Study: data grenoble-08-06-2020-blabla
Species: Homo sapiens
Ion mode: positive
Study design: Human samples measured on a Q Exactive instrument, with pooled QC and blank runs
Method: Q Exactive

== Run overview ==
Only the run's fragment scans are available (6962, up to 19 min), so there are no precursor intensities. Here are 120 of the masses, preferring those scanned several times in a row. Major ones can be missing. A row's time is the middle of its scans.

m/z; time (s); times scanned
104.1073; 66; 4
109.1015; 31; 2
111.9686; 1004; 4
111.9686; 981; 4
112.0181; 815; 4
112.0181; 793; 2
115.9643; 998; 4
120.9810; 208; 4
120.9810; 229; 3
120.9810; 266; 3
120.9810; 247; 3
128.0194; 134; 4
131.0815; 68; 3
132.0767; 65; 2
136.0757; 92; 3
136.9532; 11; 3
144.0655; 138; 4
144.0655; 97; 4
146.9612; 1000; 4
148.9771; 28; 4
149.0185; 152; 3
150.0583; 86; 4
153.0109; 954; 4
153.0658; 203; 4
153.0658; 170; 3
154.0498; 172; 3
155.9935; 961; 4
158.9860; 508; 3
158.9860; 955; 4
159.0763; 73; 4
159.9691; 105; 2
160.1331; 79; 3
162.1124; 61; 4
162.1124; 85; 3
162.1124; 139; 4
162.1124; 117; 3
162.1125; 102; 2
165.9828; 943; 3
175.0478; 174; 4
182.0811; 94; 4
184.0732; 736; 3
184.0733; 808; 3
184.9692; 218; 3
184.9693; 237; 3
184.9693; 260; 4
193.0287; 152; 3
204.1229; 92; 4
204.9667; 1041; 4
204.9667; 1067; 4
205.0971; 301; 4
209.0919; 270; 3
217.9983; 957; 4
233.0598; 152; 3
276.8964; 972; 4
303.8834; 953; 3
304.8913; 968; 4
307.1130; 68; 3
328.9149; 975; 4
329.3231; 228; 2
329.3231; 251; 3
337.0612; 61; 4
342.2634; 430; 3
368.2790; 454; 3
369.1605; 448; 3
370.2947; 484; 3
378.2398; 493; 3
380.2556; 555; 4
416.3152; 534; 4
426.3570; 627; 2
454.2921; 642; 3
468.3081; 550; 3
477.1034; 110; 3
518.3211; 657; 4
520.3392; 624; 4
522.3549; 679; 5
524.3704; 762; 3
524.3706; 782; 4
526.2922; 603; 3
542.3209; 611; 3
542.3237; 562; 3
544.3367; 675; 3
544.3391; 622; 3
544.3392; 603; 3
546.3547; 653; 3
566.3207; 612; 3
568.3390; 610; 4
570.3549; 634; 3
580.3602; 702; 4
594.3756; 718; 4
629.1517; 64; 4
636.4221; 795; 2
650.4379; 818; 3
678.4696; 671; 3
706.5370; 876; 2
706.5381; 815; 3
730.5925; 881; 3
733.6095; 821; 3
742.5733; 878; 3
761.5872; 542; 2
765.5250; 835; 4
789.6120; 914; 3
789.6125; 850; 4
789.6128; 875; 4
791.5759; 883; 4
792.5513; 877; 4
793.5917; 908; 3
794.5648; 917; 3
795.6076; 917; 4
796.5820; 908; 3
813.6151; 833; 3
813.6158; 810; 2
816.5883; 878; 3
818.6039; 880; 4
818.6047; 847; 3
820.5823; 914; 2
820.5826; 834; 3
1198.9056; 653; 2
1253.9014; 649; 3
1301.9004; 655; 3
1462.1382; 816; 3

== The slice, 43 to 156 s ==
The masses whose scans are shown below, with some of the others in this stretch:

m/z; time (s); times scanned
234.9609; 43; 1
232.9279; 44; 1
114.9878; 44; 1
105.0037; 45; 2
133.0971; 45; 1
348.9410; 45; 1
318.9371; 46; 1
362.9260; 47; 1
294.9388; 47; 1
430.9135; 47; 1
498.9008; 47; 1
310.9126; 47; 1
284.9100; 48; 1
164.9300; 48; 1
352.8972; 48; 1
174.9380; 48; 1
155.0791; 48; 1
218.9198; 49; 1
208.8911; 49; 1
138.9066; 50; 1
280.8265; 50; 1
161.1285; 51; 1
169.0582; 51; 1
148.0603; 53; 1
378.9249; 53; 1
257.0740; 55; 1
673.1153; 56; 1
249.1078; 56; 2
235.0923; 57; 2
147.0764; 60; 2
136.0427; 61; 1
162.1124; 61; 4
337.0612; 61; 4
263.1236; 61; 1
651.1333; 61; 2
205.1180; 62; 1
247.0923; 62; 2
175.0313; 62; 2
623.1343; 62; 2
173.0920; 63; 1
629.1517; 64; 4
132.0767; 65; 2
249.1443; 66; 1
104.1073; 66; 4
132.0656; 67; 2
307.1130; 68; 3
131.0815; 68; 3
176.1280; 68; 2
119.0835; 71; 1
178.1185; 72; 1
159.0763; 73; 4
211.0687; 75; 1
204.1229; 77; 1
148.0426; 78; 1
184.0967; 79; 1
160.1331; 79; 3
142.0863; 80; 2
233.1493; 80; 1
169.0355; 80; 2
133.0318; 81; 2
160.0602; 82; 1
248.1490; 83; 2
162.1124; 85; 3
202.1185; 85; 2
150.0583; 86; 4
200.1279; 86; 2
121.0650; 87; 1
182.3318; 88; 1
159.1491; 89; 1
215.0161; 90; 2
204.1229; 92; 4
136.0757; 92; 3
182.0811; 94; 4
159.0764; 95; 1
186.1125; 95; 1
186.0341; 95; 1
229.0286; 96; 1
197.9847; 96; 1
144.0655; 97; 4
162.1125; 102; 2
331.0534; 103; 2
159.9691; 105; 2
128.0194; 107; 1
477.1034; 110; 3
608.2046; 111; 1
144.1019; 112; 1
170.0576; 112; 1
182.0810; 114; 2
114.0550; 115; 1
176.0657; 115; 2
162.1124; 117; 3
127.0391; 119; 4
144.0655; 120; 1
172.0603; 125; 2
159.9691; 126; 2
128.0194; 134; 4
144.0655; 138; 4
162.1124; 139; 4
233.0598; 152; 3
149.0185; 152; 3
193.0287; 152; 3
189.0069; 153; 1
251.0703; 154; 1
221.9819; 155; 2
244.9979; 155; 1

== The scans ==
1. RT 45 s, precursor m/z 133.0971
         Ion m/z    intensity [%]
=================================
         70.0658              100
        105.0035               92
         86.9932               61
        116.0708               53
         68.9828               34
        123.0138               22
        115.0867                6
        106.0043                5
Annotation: Likely Ornithine, NCCCC(N)C(=O)O (C5H12N2O2, [M+H]+). Some main peaks are unassigned, so the spectrum may be mixed.

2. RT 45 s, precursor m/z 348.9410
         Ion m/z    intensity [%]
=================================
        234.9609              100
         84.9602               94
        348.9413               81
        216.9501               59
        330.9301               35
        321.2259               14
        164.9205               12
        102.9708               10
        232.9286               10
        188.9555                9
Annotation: Likely inorganic or metal-containing ion.

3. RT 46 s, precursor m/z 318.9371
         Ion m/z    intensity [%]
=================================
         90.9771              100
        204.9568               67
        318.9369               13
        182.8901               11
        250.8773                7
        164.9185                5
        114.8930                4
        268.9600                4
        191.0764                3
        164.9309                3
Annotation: Likely inorganic or metal-containing ion.

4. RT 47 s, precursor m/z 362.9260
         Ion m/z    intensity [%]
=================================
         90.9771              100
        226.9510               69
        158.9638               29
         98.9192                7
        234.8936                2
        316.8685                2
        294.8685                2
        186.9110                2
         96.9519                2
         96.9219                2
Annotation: Likely salt cluster ion.

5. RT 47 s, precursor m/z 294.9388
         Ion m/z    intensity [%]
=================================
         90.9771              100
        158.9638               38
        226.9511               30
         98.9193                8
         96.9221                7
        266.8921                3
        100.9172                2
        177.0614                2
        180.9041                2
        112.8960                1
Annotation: Likely salt cluster ion.

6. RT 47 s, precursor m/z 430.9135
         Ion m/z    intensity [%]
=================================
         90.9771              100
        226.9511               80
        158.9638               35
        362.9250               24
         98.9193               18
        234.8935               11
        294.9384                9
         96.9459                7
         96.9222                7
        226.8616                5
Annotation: Likely salt cluster ion.

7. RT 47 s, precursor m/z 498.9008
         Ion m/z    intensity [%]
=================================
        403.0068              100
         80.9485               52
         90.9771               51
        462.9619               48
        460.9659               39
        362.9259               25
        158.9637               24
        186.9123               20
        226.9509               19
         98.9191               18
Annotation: Likely salt cluster ion.

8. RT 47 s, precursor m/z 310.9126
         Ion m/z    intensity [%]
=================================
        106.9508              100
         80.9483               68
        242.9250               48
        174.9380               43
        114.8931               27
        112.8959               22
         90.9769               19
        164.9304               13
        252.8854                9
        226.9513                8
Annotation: Likely inorganic or metal-containing ion.

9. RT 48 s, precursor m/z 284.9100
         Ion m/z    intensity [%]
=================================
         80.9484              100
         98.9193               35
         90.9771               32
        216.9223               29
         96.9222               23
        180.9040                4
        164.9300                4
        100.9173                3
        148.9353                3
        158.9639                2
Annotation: Likely inorganic or metal-containing ion.

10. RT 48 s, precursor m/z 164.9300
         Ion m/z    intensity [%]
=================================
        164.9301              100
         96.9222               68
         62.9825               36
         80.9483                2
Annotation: Likely inorganic or metal-containing ion. This scan alone may not settle the call.

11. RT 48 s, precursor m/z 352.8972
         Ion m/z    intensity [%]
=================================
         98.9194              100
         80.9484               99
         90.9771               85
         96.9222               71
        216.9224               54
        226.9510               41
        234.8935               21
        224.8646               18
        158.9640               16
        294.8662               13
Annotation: Likely inorganic or metal-containing ion.

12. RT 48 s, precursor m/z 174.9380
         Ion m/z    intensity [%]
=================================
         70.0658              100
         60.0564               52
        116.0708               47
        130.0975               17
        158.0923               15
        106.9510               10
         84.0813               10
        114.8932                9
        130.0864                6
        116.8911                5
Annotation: Unassigned.

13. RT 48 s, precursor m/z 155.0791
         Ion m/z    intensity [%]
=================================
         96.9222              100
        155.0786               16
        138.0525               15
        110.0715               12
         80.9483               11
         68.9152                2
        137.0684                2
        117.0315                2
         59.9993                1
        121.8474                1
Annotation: Elutes with scan 1, and the two masses fit one molecule, C5H12N2O2, as [M+H]+ there and [M+Na]+ here. The ion is then C5H12N2NaO2+.

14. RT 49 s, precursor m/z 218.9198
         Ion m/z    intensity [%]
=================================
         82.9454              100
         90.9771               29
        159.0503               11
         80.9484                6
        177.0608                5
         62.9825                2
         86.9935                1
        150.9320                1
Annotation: Tentative composition C3HCl2F3NaO2+.
Annotated peaks:
- 82.9454 CHCl2+
Chance of each structure for C3HCl2F3O2 [M+Na]+:
- dichloromethyl 2,2,2-trifluoroacetate, O=C(OC(Cl)Cl)C(F)(F)F, p=36%
- something else, p=64%

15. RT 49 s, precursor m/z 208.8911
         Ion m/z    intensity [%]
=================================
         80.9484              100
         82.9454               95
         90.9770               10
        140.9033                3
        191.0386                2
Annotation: Likely inorganic or metal-containing ion.

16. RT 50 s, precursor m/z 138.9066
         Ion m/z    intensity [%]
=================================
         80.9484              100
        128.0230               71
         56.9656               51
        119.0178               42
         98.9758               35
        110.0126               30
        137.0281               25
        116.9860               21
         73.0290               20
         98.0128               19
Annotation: No confident match or formula.

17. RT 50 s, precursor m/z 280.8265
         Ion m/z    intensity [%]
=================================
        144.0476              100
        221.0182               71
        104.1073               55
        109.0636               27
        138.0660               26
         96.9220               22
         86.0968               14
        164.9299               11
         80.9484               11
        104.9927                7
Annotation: No annotation.

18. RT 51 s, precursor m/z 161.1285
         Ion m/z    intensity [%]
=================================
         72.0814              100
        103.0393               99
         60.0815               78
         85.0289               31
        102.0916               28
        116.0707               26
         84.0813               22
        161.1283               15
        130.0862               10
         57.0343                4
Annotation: Tentative composition C7H17N2O2+.
Annotated peaks:
- 161.1283 C7H17N2O2+ precursor
- 130.0862 C6H12NO2+ (loss of CH5N)
- 116.0707 C5H10NO2+ (loss of C2H7N)
- 102.0916 C5H12NO+ (loss of C2H5NO)
- 85.0289 C4H5O2+
- 84.0813 C5H10N+ (loss of C2H7NO2)
- 72.0814 C4H10N+ (loss of C3H7NO2)
- 60.0815 C3H10N+
- 57.0343 C3H5O+

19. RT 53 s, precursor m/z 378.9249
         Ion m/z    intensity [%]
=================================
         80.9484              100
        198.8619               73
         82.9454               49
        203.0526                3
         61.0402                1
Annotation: Likely inorganic or metal-containing ion.

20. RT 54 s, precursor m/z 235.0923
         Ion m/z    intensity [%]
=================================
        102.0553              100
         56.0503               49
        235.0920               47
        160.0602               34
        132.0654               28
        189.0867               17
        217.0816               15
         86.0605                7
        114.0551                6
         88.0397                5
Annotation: Likely Ethylenediaminetriacetic acid, O=C(O)CNCCN(CC(=O)O)CC(=O)O (C8H14N2O6, [M+H]+). Likely class: Carboxylic acids and derivatives.
Annotated peaks:
- 235.0920 C8H15N2O6+ precursor
- 217.0816 C8H13N2O5+ (loss of H2O)
- 189.0867 C7H13N2O4+ (loss of CH2O2)
- 160.0602 C6H10NO4+ (*CCN(CC(=O)O)CC(=O)O)
- 132.0654 C5H10NO3+
- 114.0551 C5H8NO2+
- 102.0553 C4H8NO2+ (*CCNCC(=O)O)
- 88.0397 C3H6NO2+
- 86.0605 C4H8NO+
- 56.0503 C3H6N+
Chance of each structure for C8H14N2O6 [M+H]+:
- Ethylenediaminetriacetic acid, O=C(O)CNCCN(CC(=O)O)CC(=O)O, p=71%
- something else, p=29%

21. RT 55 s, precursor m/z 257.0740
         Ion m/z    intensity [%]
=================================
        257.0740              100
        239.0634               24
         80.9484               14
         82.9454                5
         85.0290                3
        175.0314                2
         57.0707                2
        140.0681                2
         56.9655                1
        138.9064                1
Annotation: The ion is C8H14N2NaO6+. This ion alone may not settle the call.

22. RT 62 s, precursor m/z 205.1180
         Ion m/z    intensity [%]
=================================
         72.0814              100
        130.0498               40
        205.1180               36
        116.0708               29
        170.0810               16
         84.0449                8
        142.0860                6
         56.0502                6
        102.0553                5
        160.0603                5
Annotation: Likely formula C8H16N2O4 ([M+H]+, ion C8H17N2O4+).
Annotated peaks:
- 205.1180 C8H17N2O4+ precursor
- 170.0810 C8H12NO3+ (loss of H2O + NH3)
- 160.0603 C6H10NO4+ (loss of C2H7N)
- 142.0860 C7H12NO2+ (loss of CH5NO2)
- 130.0498 C5H8NO3+ (loss of C3H9NO)
- 116.0708 C5H10NO2+ (loss of C3H7NO2)
- 102.0553 C4H8NO2+
- 84.0449 C4H6NO+
- 72.0814 C4H10N+
- 56.0502 C3H6N+

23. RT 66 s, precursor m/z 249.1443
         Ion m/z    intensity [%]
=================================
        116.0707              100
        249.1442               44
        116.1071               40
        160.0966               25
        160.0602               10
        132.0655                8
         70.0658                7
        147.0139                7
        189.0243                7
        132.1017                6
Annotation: The ion is C10H21N2O5+. Likely class: Carboxylic acids and derivatives.
Annotated peaks:
- 249.1442 C10H21N2O5+ precursor
- 160.0966 C7H14NO3+ (loss of C3H7NO2)
- 160.0602 C6H10NO4+ (loss of C4H11NO)
- 132.1017 C6H14NO2+
- 132.0655 C5H10NO3+
- 116.1071 C6H14NO+
- 116.0707 C5H10NO2+
- 70.0658 C4H8N+

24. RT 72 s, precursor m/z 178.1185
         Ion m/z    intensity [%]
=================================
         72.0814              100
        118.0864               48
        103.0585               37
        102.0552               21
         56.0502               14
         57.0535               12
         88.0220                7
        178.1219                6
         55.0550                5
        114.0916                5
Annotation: The ion is C6H16N3O3+.
Annotated peaks:
- 118.0864 C5H12NO2+ (loss of CH4N2O)
- 102.0552 C4H8NO2+ (loss of C2H8N2O)
- 72.0814 C4H10N+
- 56.0502 C3H6N+
- 55.0550 C4H7+
Chance of each structure for C6H12N2O3 [M+NH4]+:
- N-carbamoyl-valine, CC(C)C(NC(N)=O)C(=O)O, p=38%
- something else, p=62%

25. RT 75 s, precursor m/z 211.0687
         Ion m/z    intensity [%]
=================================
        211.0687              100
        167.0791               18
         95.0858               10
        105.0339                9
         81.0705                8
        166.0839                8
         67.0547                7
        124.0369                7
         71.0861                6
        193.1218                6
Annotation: [M+Na]+ of C7H12N2O4; best candidate, uncertain: 2-[3-(carboxymethyl)imidazolidin-1-yl]acetic acid, O=C(O)CN1CCN(CC(=O)O)C1. This ion alone may not settle the call.
Annotated peaks:
- 211.0687 C7H12N2NaO4+ precursor
- 167.0791 C6H12N2NaO2+ (loss of CO2)
- 124.0369 C4H7NNaO2+ (loss of C3H5NO2)
- 105.0339 C7H5O+
- 95.0858 C7H11+
- 81.0705 C6H9+
- 71.0861 C5H11+
- 67.0547 C5H7+

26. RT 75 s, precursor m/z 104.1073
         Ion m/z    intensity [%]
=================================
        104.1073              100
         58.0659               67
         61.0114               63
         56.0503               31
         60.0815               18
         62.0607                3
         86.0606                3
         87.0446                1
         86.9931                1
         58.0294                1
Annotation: Best structure, with high confidence: Choline, C[N+](C)(C)CCO (C5H14NO, [M]+).
Annotated peaks:
- 104.1073 C5H14NO+ precursor
- 62.0607 C2H8NO+ (loss of C3H6)
- 60.0815 C3H10N+ protonated trimethylamine
- 58.0659 C3H8N+ dimethyliminium
- 56.0503 C3H6N+
Chance of each structure for C5H14NO [M]+:
- Choline, C[N+](C)(C)CCO, p=94%
- something else, p=6%

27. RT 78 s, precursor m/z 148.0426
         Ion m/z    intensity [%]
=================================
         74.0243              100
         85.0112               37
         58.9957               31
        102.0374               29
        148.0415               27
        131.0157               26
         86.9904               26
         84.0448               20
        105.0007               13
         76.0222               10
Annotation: The ion is C5H10NO2S+.
Annotated peaks:
- 148.0415 C5H10NO2S+ precursor
- 131.0157 C5H7O2S+ (loss of NH3)
- 105.0007 C3H5O2S+ (loss of C2H5N)
- 102.0374 C4H8NS+ (loss of CH2O2)
- 86.9904 C3H3OS+ (loss of C2H7NO)
- 85.0112 C4H5S+ (loss of CH5NO2)
- 84.0448 C4H6NO+ (loss of CH4OS)
- 76.0222 C2H6NS+ (loss of C3H4O2)
- 74.0243 C2H4NO2+ (loss of C3H6S)
- 58.9957 C2H3S+ (loss of C3H7NO2)

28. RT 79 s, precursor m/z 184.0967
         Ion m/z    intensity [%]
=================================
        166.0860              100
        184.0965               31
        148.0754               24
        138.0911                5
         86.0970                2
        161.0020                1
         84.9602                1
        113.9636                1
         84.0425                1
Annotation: Likely formula C9H13NO3 ([M+H]+, ion C9H14NO3+).
Annotated peaks:
- 184.0965 C9H14NO3+ precursor
- 166.0860 C9H12NO2+ (loss of H2O)
- 148.0754 C9H10NO+ (loss of 2 H2O)
- 138.0911 C8H12NO+ (loss of CH2O2)
Chance of each structure for C9H13NO3 [M+H]+:
- Epinephrine, CNCC(O)c1ccc(O)c(O)c1, p=14%
- something else, p=86%

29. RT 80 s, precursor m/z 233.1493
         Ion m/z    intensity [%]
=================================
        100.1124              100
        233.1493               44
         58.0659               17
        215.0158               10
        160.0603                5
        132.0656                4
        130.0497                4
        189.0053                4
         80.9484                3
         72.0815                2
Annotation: The ion is C10H21N2O4+.
Annotated peaks:
- 233.1493 C10H21N2O4+ precursor
- 160.0603 C6H10NO4+ (loss of C4H11N)
- 132.0656 C5H10NO3+
- 100.1124 C6H14N+
- 58.0659 C3H8N+
Chance of each structure for C10H20N2O4 [M+H]+:
- 2-[carboxymethyl-[2-(diethylamino)ethyl]amino]acetic acid, CCN(CC)CCN(CC(=O)O)CC(=O)O, p=12%
- something else, p=88%

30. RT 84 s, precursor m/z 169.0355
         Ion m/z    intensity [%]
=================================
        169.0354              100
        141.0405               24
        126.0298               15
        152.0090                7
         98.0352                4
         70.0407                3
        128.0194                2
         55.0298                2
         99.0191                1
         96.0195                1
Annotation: Putatively Uric acid (C5H4N4O3, [M+H]+): O=c1[nH]c(=O)c2[nH]c(=O)[nH]c2[nH]1.
Annotated peaks:
- 169.0354 C5H5N4O3+ precursor
- 141.0405 C4H5N4O2+ (loss of CO)
- 126.0298 C4H4N3O2+ (loss of HNCO)
- 99.0191 C3H3N2O2+ (loss of C2H2N2O)
- 98.0352 C3H4N3O+ (loss of C2HNO2)
- 96.0195 C3H2N3O+ (loss of C2H3NO2)
- 55.0298 C2H3N2+

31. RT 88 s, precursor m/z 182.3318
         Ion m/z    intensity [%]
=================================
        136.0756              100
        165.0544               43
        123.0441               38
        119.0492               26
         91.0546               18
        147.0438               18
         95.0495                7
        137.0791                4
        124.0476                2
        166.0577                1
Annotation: Unassigned.

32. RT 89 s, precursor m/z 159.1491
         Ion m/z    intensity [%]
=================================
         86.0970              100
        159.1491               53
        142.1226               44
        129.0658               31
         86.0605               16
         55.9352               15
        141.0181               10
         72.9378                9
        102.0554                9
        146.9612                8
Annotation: [M+H]+ of C8H18N2O; a weak lead is C3:0 Cadaverine, CCC(=O)NCCCCCN or something close to it.
Annotated peaks:
- 159.1491 C8H19N2O+ precursor
- 142.1226 C8H16NO+ (loss of NH3)
- 86.0970 C5H12N+ (loss of C3H7NO)
- 86.0605 C4H8NO+ (loss of C4H11N)
Chance of each structure for C8H18N2O [M+H]+:
- C3:0 Cadaverine, CCC(=O)NCCCCCN, p=24%
- CC(=O)CNCCCCCN (in silico), p=5%
- something else, p=71%

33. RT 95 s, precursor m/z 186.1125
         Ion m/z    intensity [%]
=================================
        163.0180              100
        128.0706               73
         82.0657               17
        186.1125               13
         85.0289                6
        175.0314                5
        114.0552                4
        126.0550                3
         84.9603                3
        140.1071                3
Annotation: The ion is C9H16NO3+.

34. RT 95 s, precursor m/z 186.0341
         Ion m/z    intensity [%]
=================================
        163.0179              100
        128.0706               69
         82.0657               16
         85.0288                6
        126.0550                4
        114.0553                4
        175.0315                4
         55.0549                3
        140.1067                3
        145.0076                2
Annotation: Fragments with one fitting formula: 85.0288 C4H5O2+, 82.0657 C5H8N+.

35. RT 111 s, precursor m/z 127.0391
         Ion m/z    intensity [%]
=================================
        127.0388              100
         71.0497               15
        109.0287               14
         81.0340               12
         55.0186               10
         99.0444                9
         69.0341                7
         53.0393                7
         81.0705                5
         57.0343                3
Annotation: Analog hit: 4-Hydroxy-2,5-Dimethylfuran-3(2h)-One | CC1=C(O)C(=O)C(C)O1 | [M+H]+ | delta -2.0157 | -H2. (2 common, 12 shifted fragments) Ion C6H7O3+, neutral C6H6O3. Probably two fewer hydrogens (one more ring or double bond); the site is not known. Treat the relationship as a lead only.
Annotated peaks:
- 127.0388 C6H7O3+ precursor
- 109.0287 C6H5O2+ (loss of H2O)
- 99.0444 C5H7O2+ (loss of CO)
- 81.0340 C5H5O+ (loss of CH2O2)
- 71.0497 C4H7O+ (loss of C2O2)
- 69.0341 C4H5O+ (loss of C2H2O2)
- 57.0343 C3H5O+ (loss of C3H2O2)
- 55.0186 C3H3O+ (loss of C3H4O2)
- 53.0393 C4H5+ (loss of C2H2O3)

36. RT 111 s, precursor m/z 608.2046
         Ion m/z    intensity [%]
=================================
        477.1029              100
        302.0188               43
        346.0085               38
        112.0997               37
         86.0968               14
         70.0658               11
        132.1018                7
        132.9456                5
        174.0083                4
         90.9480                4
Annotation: Fragments with one fitting formula: 86.0968 C5H12N+, 70.0658 C4H8N+.

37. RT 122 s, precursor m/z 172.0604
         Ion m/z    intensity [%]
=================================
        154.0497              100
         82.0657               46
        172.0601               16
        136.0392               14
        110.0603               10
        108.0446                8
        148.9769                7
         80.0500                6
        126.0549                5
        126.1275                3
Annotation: The ion is C7H10NO4+.
Annotated peaks:
- 172.0601 C7H10NO4+ precursor
- 154.0497 C7H8NO3+ (loss of H2O)
- 136.0392 C7H6NO2+ (loss of 2 H2O)
- 126.0549 C6H8NO2+ (loss of CH2O2)
- 110.0603 C6H8NO+ (loss of CH2O3)
- 108.0446 C6H6NO+ (loss of CH2O2 + H2O)
- 82.0657 C5H8N+ (loss of C2H2O4)
- 80.0500 C5H6N+ (loss of C2H4O4)

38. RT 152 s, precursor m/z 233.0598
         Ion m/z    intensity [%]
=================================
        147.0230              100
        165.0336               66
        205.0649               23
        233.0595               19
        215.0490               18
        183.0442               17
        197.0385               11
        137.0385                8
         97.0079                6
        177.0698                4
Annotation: Precursor ion composition C16H9O2+; no structure assigned.
Annotated peaks:
- 233.0595 C16H9O2+ precursor
- 205.0649 C15H9O+ (loss of CO)
- 183.0442 C12H7O2+ (loss of C4H2)

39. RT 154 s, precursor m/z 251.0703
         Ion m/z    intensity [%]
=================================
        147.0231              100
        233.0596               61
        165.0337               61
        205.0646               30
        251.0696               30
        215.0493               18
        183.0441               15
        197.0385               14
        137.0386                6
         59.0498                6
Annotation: Precursor ion composition C16H11O3+; no structure assigned.
Annotated peaks:
- 251.0696 C16H11O3+ precursor
- 233.0596 C16H9O2+ (loss of H2O)
- 205.0646 C15H9O+ (loss of CH2O2)
- 183.0441 C12H7O2+ (loss of C4H4O)

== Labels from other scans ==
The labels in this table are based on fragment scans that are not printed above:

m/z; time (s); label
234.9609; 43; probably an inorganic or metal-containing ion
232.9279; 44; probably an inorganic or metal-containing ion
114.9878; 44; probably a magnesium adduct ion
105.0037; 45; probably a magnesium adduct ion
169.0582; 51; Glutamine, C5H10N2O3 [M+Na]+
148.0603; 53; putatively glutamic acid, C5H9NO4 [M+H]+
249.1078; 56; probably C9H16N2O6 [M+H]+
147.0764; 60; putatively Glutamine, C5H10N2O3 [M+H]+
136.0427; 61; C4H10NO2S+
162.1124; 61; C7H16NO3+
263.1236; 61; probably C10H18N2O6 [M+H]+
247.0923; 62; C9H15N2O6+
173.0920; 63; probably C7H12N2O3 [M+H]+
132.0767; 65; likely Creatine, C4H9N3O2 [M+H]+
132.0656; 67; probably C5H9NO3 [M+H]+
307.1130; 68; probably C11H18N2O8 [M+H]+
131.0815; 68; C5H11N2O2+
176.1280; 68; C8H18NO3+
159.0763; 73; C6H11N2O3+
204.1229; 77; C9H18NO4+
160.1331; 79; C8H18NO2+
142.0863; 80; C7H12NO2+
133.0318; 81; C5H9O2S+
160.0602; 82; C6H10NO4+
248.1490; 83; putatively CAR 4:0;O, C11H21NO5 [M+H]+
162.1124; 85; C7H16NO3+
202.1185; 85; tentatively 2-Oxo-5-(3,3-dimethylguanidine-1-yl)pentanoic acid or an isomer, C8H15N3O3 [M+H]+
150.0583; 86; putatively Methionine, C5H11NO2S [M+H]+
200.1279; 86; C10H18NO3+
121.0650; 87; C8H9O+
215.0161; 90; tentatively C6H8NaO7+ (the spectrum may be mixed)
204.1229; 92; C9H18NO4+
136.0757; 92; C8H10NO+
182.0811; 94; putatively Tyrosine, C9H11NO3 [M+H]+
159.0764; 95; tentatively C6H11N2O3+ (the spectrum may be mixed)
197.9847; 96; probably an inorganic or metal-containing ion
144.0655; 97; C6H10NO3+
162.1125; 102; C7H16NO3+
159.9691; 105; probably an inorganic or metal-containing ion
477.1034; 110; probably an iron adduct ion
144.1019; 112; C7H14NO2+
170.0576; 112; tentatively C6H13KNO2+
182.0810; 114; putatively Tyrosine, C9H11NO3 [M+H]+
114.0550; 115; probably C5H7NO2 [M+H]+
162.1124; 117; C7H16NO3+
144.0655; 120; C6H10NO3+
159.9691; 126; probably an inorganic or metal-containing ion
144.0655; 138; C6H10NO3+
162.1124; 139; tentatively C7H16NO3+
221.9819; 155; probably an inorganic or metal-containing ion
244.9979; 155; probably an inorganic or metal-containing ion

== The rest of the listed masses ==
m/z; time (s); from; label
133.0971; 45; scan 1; likely Ornithine, C5H12N2O2 [M+H]+ (the spectrum may be mixed)
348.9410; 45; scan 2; probably an inorganic or metal-containing ion
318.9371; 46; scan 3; probably an inorganic or metal-containing ion
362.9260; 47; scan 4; probably a salt cluster ion
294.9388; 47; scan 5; probably a salt cluster ion
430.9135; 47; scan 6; probably a salt cluster ion
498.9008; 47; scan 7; probably a salt cluster ion
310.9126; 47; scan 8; probably an inorganic or metal-containing ion
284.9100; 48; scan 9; probably an inorganic or metal-containing ion
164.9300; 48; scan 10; probably an inorganic or metal-containing ion
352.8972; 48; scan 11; probably an inorganic or metal-containing ion
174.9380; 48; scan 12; unknown
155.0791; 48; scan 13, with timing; probably [M+Na]+ of the molecule that gives 133.0971 (likely Ornithine)
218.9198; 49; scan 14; tentatively C3HCl2F3NaO2+
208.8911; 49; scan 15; probably an inorganic or metal-containing ion
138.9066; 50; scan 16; unknown
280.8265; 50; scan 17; unknown
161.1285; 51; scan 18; tentatively C7H17N2O2+
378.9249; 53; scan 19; probably an inorganic or metal-containing ion
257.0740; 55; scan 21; probably C8H14N2NaO6+
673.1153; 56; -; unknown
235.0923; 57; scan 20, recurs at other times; likely Ethylenediaminetriacetic acid, C8H14N2O6 [M+H]+ (perhaps background, or a peak's tail)
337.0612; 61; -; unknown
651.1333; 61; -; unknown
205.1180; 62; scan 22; probably C8H16N2O4 [M+H]+
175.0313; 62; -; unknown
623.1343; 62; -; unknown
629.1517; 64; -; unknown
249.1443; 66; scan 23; C10H21N2O5+
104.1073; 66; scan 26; Choline, C5H14NO [M]+
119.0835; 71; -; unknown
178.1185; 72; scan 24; C6H16N3O3+
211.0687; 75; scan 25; tentatively 2-[3-(carboxymethyl)imidazolidin-1-yl]acetic acid, C7H12N2O4 [M+Na]+
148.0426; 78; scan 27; C5H10NO2S+
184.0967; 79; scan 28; probably C9H13NO3 [M+H]+
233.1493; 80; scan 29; C10H21N2O4+
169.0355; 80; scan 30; putatively Uric acid, C5H4N4O3 [M+H]+
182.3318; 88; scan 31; unknown
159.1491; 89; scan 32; tentatively C3:0 Cadaverine or an isomer, C8H18N2O [M+H]+
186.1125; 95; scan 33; probably C9H16NO3+
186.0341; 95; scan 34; unknown
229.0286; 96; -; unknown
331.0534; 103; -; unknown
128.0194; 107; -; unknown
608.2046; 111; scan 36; unknown
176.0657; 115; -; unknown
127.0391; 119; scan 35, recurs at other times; probably C6H6O3 [M+H]+ (perhaps background, or a peak's tail)
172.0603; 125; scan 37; C7H10NO4+
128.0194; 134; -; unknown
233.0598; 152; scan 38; C16H9O2+
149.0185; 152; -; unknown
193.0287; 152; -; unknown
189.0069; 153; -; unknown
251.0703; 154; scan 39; C16H11O3+

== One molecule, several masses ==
- At 45 s, 2 masses probably come from one molecule, likely Ornithine (C5H12N2O2): 133.0971 [M+H]+ and 155.0791 [M+Na]+.